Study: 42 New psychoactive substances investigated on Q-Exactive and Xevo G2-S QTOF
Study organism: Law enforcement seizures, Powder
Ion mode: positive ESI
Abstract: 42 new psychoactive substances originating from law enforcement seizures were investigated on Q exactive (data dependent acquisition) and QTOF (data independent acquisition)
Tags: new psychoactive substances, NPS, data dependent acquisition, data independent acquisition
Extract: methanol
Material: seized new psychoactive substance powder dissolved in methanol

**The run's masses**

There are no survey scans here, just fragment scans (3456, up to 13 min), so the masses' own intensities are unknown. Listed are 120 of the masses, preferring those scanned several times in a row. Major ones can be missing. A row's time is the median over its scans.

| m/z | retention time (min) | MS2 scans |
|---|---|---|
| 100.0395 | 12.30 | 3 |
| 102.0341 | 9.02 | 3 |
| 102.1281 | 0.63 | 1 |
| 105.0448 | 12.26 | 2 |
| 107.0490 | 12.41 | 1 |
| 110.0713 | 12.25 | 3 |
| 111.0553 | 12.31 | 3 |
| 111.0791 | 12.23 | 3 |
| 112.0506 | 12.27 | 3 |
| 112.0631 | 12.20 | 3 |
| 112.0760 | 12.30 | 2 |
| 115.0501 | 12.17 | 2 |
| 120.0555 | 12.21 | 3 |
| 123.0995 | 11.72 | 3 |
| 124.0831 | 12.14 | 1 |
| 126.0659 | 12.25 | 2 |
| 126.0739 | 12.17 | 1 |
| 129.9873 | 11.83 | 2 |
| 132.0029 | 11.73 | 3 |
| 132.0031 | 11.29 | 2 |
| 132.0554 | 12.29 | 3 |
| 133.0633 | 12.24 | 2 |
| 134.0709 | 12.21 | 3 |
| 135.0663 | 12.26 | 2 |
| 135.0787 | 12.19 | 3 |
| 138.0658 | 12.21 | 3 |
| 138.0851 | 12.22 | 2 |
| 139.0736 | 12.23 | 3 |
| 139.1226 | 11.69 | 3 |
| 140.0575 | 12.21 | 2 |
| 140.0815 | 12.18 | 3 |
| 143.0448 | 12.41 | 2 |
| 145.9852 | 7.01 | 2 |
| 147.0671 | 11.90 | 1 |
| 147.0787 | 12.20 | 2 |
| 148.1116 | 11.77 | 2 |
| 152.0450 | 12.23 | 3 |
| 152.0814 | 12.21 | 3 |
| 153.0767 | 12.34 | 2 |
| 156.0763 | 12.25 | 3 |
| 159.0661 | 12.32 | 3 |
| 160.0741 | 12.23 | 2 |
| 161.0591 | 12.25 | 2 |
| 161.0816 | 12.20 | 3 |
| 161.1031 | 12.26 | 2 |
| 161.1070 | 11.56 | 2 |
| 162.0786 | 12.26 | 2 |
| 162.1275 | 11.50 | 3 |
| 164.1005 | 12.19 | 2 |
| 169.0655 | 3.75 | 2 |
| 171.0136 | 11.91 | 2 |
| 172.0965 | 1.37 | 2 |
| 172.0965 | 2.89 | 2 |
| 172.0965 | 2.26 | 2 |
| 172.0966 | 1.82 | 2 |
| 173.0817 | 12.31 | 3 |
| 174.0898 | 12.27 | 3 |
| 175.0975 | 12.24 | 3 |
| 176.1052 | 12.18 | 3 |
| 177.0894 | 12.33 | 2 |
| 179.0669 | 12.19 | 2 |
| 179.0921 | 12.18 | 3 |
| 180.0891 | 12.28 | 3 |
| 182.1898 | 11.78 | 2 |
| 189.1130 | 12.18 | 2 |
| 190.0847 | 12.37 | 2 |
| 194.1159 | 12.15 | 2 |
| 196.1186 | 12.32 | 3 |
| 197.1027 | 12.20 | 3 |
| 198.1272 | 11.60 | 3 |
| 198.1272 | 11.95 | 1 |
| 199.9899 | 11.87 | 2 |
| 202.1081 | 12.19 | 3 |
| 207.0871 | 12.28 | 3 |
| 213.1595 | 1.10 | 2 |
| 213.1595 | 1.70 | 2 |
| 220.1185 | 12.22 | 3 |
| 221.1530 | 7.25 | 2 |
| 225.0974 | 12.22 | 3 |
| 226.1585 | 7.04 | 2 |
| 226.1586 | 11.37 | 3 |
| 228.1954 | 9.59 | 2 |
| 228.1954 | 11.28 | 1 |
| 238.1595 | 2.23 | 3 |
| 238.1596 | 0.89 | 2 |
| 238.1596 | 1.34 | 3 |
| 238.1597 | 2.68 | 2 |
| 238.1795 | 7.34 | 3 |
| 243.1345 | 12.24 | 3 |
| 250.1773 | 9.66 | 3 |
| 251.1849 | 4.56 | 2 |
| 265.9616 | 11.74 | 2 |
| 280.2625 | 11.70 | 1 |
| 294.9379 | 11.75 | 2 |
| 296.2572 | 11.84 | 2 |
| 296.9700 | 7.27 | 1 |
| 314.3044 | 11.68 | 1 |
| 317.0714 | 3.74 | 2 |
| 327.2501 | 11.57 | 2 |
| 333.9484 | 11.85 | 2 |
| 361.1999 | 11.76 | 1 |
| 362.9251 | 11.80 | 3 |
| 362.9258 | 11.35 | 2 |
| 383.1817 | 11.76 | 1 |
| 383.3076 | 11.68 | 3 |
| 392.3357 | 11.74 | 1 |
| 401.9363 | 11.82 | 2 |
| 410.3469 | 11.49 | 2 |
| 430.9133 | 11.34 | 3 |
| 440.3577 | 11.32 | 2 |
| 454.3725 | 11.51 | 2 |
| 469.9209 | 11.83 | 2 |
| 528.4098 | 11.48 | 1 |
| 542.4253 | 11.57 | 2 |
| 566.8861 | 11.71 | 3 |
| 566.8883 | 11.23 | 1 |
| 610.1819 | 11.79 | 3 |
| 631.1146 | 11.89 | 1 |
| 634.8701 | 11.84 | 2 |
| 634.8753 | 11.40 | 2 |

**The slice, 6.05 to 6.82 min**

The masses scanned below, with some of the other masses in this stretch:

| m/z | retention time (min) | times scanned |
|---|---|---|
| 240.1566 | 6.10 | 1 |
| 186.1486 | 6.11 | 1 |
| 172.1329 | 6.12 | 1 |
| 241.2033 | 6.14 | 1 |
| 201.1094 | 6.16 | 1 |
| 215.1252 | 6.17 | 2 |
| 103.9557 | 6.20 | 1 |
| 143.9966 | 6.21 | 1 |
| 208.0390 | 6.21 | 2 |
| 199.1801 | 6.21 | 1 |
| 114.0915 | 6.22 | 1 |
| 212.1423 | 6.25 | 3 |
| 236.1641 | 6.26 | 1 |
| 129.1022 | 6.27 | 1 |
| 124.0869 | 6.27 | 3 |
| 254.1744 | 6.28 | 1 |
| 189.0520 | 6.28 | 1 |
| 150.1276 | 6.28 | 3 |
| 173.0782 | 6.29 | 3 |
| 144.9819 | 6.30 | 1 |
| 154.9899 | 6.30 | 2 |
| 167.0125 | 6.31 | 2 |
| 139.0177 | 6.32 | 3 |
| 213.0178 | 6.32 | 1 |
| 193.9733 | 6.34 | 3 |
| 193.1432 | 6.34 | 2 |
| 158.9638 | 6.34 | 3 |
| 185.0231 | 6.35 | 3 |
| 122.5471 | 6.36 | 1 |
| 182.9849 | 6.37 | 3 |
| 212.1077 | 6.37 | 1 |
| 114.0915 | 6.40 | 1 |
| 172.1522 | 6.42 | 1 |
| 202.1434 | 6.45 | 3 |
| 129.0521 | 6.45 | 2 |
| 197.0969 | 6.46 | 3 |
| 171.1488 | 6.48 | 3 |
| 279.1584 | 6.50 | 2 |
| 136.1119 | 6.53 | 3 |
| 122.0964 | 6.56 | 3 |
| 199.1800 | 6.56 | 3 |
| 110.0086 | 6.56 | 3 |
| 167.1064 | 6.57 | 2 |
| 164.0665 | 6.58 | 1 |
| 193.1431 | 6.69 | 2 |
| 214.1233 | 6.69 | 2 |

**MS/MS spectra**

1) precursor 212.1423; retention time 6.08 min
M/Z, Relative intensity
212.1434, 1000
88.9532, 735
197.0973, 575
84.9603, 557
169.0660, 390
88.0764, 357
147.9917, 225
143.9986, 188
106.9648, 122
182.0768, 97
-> Best ion formula, uncertain: C13H19NNa+. Another ion of the same compound would help confirm this. Some main peaks are unassigned, so the spectrum may be mixed.

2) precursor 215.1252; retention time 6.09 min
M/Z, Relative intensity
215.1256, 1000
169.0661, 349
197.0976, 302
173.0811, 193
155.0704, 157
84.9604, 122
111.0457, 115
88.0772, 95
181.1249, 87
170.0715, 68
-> No annotation.

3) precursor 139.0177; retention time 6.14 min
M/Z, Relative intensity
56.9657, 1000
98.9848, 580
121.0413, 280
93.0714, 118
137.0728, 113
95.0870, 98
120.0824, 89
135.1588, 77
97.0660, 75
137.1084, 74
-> Reads as calcium adduct ion (CaC4H7N2O+). This scan alone may not settle the call. Estimated probability 0.89.

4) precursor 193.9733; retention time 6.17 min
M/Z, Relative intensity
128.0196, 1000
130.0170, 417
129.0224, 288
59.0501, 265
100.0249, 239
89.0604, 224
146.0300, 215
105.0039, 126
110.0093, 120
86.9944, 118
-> No annotation.

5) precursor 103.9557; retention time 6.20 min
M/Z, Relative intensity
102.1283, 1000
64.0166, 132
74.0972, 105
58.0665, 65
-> No annotation.

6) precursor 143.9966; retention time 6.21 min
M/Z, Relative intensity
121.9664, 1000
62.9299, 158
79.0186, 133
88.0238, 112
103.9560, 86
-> Reads as inorganic or metal-containing ion. Estimated probability 0.80.

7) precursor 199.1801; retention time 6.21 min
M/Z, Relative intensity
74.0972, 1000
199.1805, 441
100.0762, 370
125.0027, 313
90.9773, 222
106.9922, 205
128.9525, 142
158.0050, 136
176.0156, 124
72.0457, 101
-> Likely formula C11H22N2O ([M+H]+, ion C11H23N2O+). Estimated probability 0.92.
Assigned peaks:
  72.0457 C3H6NO+ (C8H17N lost)
  74.0972 C4H12N+ (C7H11NO lost)
  100.0762 C5H10NO+ (C6H13N lost)
  199.1805 precursor
Possible structures for C11H22N2O [M+H]+ (probability):
  0.36 3-cyclohexyl-1,1-diethylurea, CCN(CC)C(=O)NC1CCCCC1
  0.64 other

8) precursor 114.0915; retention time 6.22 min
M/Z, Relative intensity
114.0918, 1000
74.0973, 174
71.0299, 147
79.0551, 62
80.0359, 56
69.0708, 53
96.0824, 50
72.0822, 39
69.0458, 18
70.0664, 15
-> Likely formula C6H11NO ([M+H]+, ion C6H12NO+). Estimated probability 0.98.
Assigned peaks:
  69.0708 C5H9+ (CH3NO lost)
  70.0664 C4H8N+ (C2H4O lost)
  72.0822 C4H10N+ (C2H2O lost)
  79.0551 C6H7+ (H2O + NH3 lost)
  96.0824 C6H10N+ (H2O lost)
  114.0918 precursor
Possible structures for C6H11NO [M+H]+ (probability):
  0.39 Caprolactam, OC1=NCCCCC1
  0.03 azepan-4-one, O=C1CCCNCC1
  0.03 2-Acetylpyrrolidine, CC(=O)C1CCCN1
  0.55 other

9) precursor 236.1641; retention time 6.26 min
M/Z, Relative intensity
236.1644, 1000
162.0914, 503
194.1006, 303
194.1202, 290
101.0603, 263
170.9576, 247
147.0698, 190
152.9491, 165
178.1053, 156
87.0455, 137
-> Best ion formula, uncertain: C14H22NO2+.

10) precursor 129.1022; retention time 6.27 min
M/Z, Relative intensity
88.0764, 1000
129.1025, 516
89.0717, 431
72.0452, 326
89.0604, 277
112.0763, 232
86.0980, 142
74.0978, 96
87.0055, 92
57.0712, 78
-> Ion formula C6H13N2O+; adduct and structure open. Estimated probability 1.00.
Assigned peaks:
  57.0712 C4H9+ (C2H4N2O lost)
  72.0452 C3H6NO+ (C3H7N lost)
  74.0978 C4H12N+ (C2HNO lost)
  86.0980 C5H12N+ (HNCO lost)
  88.0764 C4H10NO+ (C2H3N lost)
  89.0717 C3H9N2O+ (C3H4 lost)
  112.0763 C6H10NO+ (NH3 lost)
  129.1025 precursor

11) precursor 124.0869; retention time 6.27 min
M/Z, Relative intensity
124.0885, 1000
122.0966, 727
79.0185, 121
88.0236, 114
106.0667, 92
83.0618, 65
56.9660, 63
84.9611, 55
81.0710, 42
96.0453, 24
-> Best ion formula, uncertain: C6H10N3+.

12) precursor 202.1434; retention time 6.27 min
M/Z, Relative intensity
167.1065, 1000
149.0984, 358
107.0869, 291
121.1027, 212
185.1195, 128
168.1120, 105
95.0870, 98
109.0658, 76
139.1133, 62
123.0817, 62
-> Likely formula C10H16O3 ([M+NH4]+, ion C10H20NO3+). Estimated probability 0.98. Class: Lactones.
Assigned peaks:
  95.0870 C7H11+ (C3H9NO3 lost)
  107.0869 C8H11+
  109.0658 C7H9O+
  121.1027 C9H13+
  123.0817 C8H11O+
  139.1133 C9H15O+ (CH5NO2 lost)
  167.1065 C10H15O2+ (H2O + NH3 lost)
  185.1195 C10H17O3+ (NH3 lost)
Possible structures for C10H16O3 [M+NH4]+ (probability):
  0.17 CC(=O)CCCCC1CCC(=O)O1 (in silico)
  0.03 CC(=O)CCC1CC(=O)OC1(C)C
  0.03 6,6-dimethyl-5-(2-oxopropyl)oxan-2-one, CC(=O)CC1CCC(=O)OC1(C)C
  0.77 other

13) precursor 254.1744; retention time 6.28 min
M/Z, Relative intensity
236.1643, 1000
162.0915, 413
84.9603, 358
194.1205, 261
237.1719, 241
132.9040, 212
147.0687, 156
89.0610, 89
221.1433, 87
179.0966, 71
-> Best ion formula, uncertain: C14H24NO3+. Another ion of the same compound would help confirm this. Some main peaks are unassigned, so the spectrum may be mixed.

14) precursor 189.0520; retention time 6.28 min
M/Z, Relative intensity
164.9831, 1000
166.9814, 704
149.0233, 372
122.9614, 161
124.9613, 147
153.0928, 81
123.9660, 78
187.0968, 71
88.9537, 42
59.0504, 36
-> Best ion formula, uncertain: C6H14KO4+. Another ion of the same compound would help confirm this. Some main peaks are unassigned, so the spectrum may be mixed.

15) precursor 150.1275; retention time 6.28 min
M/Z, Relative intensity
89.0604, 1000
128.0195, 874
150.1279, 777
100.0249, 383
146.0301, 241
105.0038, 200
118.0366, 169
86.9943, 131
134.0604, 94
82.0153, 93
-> No annotation.

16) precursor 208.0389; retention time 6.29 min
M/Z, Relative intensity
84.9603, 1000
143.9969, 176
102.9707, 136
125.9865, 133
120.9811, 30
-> Reads as calcium adduct ion (CaC7H10N3O2+). Estimated probability 0.80.

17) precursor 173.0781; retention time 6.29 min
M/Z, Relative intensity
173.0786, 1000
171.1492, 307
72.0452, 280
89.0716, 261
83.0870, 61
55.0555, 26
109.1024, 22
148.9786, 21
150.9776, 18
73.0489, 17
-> Ion formula C6H14NaO4+; adduct and structure open. Another ion of the same compound would help confirm this.

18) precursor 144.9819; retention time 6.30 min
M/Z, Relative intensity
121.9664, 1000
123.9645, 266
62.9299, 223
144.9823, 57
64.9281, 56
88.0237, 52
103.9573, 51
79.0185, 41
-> Reads as inorganic or metal-containing ion. Estimated probability 0.80.

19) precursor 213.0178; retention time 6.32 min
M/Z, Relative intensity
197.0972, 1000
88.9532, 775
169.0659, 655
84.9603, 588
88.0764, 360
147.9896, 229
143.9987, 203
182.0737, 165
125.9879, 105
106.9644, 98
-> Unassigned.

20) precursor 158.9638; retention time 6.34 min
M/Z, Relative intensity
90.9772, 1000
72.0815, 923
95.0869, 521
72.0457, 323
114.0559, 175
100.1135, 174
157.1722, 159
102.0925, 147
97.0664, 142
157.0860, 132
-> Unknown.

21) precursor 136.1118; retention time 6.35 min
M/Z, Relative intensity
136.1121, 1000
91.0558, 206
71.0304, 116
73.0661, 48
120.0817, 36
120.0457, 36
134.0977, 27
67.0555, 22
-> Ion formula C9H14N+; adduct and structure open. Estimated probability 0.99.
Assigned peaks:
  67.0555 C5H7+ (C4H7N lost)
  91.0558 C7H7+ (C2H7N lost)
  120.0817 C8H10N+ (CH4 lost)
  136.1121 precursor

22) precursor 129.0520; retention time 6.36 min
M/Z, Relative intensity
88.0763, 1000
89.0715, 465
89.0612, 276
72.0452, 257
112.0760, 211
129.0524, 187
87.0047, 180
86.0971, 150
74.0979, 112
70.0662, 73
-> Neutral losses: C3H6 to 87.0047. Low-mass fragments fit 89.0612 C4H9O2+. Commonly read as 89.0612 (polyethylene glycol unit), though other structures fit.

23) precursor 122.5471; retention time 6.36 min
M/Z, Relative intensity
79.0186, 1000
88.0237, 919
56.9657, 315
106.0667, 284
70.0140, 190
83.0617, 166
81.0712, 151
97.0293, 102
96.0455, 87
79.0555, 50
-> No annotation.

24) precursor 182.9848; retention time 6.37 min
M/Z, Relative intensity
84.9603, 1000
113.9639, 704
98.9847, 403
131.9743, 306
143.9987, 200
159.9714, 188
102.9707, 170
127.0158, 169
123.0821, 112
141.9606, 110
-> Reads as inorganic or metal-containing ion. This scan alone may not settle the call. Estimated probability 0.78.

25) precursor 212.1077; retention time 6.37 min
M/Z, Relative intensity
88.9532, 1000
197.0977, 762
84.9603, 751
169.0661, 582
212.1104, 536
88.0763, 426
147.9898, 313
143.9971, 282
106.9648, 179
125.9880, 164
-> Low-mass fragments fit 88.0763 C4H10NO+.

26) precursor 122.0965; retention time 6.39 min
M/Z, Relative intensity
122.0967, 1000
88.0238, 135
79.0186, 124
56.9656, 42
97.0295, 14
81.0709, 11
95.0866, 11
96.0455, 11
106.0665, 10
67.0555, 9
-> Ion formula C8H12N+; adduct and structure open. This scan alone may not settle the call.

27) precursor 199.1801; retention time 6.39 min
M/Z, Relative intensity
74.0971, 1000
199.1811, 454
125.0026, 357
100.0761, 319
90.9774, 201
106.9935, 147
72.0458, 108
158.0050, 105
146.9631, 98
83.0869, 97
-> Likely formula C11H22N2O ([M+H]+, ion C11H23N2O+). Estimated probability 0.92. Class: Organic carbonic acids and derivatives.
Assigned peaks:
  72.0458 C3H6NO+ (C8H17N lost)
  74.0971 C4H12N+ (C7H11NO lost)
  83.0869 C6H11+ (C5H12N2O lost)
  100.0761 C5H10NO+ (C6H13N lost)
  199.1811 precursor
Possible structures for C11H22N2O [M+H]+ (probability):
  0.36 3-cyclohexyl-1,1-diethylurea, CCN(CC)C(=O)NC1CCCCC1
  0.64 other

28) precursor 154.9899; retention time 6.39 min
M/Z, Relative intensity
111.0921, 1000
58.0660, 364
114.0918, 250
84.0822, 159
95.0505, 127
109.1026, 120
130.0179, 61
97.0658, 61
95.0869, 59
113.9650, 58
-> No confident match or formula.

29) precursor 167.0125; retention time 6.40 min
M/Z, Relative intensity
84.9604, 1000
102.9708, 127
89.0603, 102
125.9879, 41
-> Reads as inorganic or metal-containing ion. Estimated probability 0.80.

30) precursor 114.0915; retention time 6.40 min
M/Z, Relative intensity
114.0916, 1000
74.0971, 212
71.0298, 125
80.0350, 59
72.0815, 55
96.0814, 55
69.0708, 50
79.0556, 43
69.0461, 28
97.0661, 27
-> Likely formula C6H11NO ([M+H]+, ion C6H12NO+). Estimated probability 0.98.
Assigned peaks:
  69.0708 C5H9+ (CH3NO lost)
  72.0815 C4H10N+ (C2H2O lost)
  79.0556 C6H7+ (H2O + NH3 lost)
  96.0814 C6H10N+ (H2O lost)
  97.0661 C6H9O+ (NH3 lost)
  114.0916 precursor
Possible structures for C6H11NO [M+H]+ (probability):
  0.39 Caprolactam, OC1=NCCCCC1
  0.03 azepan-4-one, O=C1CCCNCC1
  0.03 2-Acetylpyrrolidine, CC(=O)C1CCCN1
  0.55 other

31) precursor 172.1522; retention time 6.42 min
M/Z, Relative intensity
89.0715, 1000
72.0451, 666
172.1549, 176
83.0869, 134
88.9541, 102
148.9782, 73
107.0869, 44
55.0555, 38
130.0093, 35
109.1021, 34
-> Likely formula C9H18N2O ([M+H]+, ion C9H19N2O+). What was isolated is the M+1 isotope of that ion. Estimated probability 0.88.

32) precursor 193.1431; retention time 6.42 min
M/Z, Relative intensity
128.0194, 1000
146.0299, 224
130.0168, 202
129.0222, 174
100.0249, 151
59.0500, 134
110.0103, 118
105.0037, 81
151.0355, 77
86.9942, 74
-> Best ion formula, uncertain: C12H18NO+. What was isolated is the M+1 isotope of that ion.

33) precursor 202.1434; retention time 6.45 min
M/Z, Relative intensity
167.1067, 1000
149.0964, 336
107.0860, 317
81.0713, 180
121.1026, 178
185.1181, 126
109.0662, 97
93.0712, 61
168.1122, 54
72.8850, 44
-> Likely formula C10H16O3 ([M+NH4]+, ion C10H20NO3+). Estimated probability 0.98. Class: Lactones.
Assigned peaks:
  81.0713 C6H9+ (C4H11NO3 lost)
  93.0712 C7H9+
  107.0860 C8H11+
  109.0662 C7H9O+
  121.1026 C9H13+
  149.0964 C10H13O+ (2 H2O + NH3 lost)
  167.1067 C10H15O2+ (H2O + NH3 lost)
  185.1181 C10H17O3+ (NH3 lost)
Possible structures for C10H16O3 [M+NH4]+ (probability):
  0.17 CC(=O)CCCCC1CCC(=O)O1 (in silico)
  0.03 CC(=O)CCC1CC(=O)OC1(C)C
  0.03 6,6-dimethyl-5-(2-oxopropyl)oxan-2-one, CC(=O)CC1CCC(=O)OC1(C)C
  0.77 other

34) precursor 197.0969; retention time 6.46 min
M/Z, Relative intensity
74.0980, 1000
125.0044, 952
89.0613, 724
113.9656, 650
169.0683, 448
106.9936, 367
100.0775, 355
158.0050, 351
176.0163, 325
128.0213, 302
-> Low-mass fragments fit 89.0613 C4H9O2+, 74.0980 C4H12N+. Commonly read as 89.0613 (polyethylene glycol unit), though other structures fit.

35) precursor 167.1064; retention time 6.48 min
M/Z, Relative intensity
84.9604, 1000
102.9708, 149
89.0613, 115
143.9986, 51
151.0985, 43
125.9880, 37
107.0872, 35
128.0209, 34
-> Best ion formula, uncertain: C10H15O2+. Possibly formed in the source. Some main peaks are unassigned, so the spectrum may be mixed.

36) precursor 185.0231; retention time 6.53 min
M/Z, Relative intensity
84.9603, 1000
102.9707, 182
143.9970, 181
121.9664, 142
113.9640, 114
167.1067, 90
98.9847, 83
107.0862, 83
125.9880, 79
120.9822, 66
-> Reads as calcium adduct ion (CaC6H8N3Na+). Estimated probability 0.73.

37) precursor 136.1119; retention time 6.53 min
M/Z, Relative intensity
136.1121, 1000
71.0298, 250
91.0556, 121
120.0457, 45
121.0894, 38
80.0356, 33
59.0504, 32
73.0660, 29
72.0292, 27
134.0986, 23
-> Ion formula C9H14N+; adduct and structure open.

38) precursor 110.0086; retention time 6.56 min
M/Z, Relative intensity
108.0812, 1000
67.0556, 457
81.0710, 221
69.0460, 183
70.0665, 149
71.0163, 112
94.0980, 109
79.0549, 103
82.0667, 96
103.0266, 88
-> No annotation.

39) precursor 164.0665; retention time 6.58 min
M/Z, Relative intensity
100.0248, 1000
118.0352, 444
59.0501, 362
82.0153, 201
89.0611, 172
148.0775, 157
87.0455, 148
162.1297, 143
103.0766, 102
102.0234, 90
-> Reads as magnesium adduct ion (MgC6H10N3O+). This scan alone may not settle the call. Estimated probability 0.88.

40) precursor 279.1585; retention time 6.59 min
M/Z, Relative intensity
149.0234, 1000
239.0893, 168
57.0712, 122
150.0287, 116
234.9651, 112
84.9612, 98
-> Likely formula C16H22O4 ([M+H]+, ion C16H23O4+). Estimated probability 0.90. Class: Benzene and substituted derivatives. This scan alone may not settle the call.
Assigned peaks:
  57.0712 C4H9+
  149.0234 C8H5O3+ (C8H18O lost)
Possible structures for C16H22O4 [M+H]+ (probability):
  0.42 Dibutyl phthalate, CCCCOC(=O)c1ccccc1C(=O)OCCCC
  0.08 Diisobutyl phthalate, CC(C)COC(=O)c1ccccc1C(=O)OCC(C)C
  0.50 other

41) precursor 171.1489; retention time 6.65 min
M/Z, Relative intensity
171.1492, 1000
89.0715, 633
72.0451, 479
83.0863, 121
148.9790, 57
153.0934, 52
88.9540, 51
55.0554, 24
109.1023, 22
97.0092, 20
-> Likely formula C9H18N2O ([M+H]+, ion C9H19N2O+). Estimated probability 0.88.
Assigned peaks:
  72.0451 C3H6NO+ (C6H13N lost)
  83.0863 C6H11+ (C3H8N2O lost)
  89.0715 C3H9N2O+ (C6H10 lost)
  171.1492 precursor
Possible structures for C9H18N2O [M+H]+ (probability):
  0.27 3-Cyclohexyl-1,1-dimethylurea, CN(C)C(=O)NC1CCCCC1
  0.73 other

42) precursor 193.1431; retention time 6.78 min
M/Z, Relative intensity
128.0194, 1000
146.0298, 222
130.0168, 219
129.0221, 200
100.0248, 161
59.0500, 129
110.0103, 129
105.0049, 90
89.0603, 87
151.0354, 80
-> Best ion formula, uncertain: C12H18NO+. What was isolated is the M+1 isotope of that ion.

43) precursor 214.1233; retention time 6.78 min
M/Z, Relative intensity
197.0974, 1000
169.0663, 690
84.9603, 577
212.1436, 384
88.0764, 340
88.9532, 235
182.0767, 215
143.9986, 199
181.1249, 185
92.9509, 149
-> Neutral losses: NH3 to 197.0974, C2H7N to 169.0663.

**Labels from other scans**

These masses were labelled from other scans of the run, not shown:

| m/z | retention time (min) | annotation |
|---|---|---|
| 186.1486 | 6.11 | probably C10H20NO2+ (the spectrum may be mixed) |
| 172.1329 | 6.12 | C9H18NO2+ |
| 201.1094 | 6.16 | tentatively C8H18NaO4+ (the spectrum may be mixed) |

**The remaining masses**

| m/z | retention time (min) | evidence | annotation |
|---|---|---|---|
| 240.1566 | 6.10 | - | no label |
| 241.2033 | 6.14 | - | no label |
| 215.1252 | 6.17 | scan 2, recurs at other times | no label (perhaps background, or a peak's tail) |
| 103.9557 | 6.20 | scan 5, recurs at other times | no label (perhaps background, or a peak's tail) |
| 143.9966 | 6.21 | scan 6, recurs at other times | probably an inorganic or metal-containing ion (perhaps background, or a peak's tail) |
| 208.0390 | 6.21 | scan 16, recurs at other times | probably a calcium adduct ion (perhaps background, or a peak's tail) |
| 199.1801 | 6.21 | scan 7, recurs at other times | probably C11H22N2O [M+H]+ (perhaps background, or a peak's tail) |
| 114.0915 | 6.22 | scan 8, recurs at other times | probably C6H11NO [M+H]+ (perhaps background, or a peak's tail) |
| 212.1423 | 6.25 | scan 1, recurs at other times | tentatively C13H19NNa+ (the spectrum may be mixed) (perhaps background, or a peak's tail) |
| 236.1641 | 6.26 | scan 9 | tentatively C14H22NO2+ |
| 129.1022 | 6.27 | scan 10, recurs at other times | C6H13N2O+ (perhaps background, or a peak's tail) |
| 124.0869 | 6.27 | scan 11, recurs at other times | tentatively C6H10N3+ (perhaps background, or a peak's tail) |
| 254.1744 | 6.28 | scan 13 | tentatively C14H24NO3+ (the spectrum may be mixed) |
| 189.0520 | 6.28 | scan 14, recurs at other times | tentatively C6H14KO4+ (the spectrum may be mixed) (perhaps background, or a peak's tail) |
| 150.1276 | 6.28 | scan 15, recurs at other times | no label (perhaps background, or a peak's tail) |
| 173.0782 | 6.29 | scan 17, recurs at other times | probably C6H14NaO4+ (perhaps background, or a peak's tail) |
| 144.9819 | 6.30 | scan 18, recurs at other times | probably an inorganic or metal-containing ion (perhaps background, or a peak's tail) |
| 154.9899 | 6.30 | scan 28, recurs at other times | no label (perhaps background, or a peak's tail) |
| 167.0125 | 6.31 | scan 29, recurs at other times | probably an inorganic or metal-containing ion (perhaps background, or a peak's tail) |
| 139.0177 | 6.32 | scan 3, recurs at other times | probably a calcium adduct ion (perhaps background, or a peak's tail) |
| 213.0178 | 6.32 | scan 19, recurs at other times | no label (perhaps background, or a peak's tail) |
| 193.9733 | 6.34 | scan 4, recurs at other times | no label (perhaps background, or a peak's tail) |
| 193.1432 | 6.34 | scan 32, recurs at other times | perhaps an isotope peak of C12H18NO+ (perhaps background, or a peak's tail) |
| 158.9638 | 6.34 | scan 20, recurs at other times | no label (perhaps background, or a peak's tail) |
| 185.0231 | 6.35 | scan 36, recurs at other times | probably a calcium adduct ion (perhaps background, or a peak's tail) |
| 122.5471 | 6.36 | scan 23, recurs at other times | no label (perhaps background, or a peak's tail) |
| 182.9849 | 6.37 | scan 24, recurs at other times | probably an inorganic or metal-containing ion (perhaps background, or a peak's tail) |
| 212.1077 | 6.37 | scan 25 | no label |
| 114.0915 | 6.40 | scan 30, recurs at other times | probably C6H11NO [M+H]+ (perhaps background, or a peak's tail) |
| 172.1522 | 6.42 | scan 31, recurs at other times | perhaps an isotope peak of C9H19N2O+ (perhaps background, or a peak's tail) |
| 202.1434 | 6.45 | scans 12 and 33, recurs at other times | probably C10H16O3 [M+NH4]+ (perhaps background, or a peak's tail) |
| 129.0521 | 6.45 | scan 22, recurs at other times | no label (perhaps background, or a peak's tail) |
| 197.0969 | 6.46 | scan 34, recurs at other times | no label (perhaps background, or a peak's tail) |
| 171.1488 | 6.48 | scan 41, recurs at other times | probably C9H18N2O [M+H]+ (perhaps background, or a peak's tail) |
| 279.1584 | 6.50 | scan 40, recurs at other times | probably C16H22O4 [M+H]+ (perhaps background, or a peak's tail) |
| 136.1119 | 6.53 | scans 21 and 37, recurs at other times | C9H14N+ (perhaps background, or a peak's tail) |
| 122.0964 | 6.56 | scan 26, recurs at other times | probably C8H12N+ (perhaps background, or a peak's tail) |
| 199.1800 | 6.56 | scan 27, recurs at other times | probably C11H22N2O [M+H]+ (perhaps background, or a peak's tail) |
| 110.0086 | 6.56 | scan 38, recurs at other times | no label (perhaps background, or a peak's tail) |
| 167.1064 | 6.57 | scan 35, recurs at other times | tentatively C10H15O2+ (the spectrum may be mixed) (perhaps background, or a peak's tail) |
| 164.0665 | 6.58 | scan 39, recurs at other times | probably a magnesium adduct ion (perhaps background, or a peak's tail) |
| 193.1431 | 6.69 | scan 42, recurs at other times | perhaps an isotope peak of C12H18NO+ (perhaps background, or a peak's tail) |
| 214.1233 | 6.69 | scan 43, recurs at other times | no label (perhaps background, or a peak's tail) |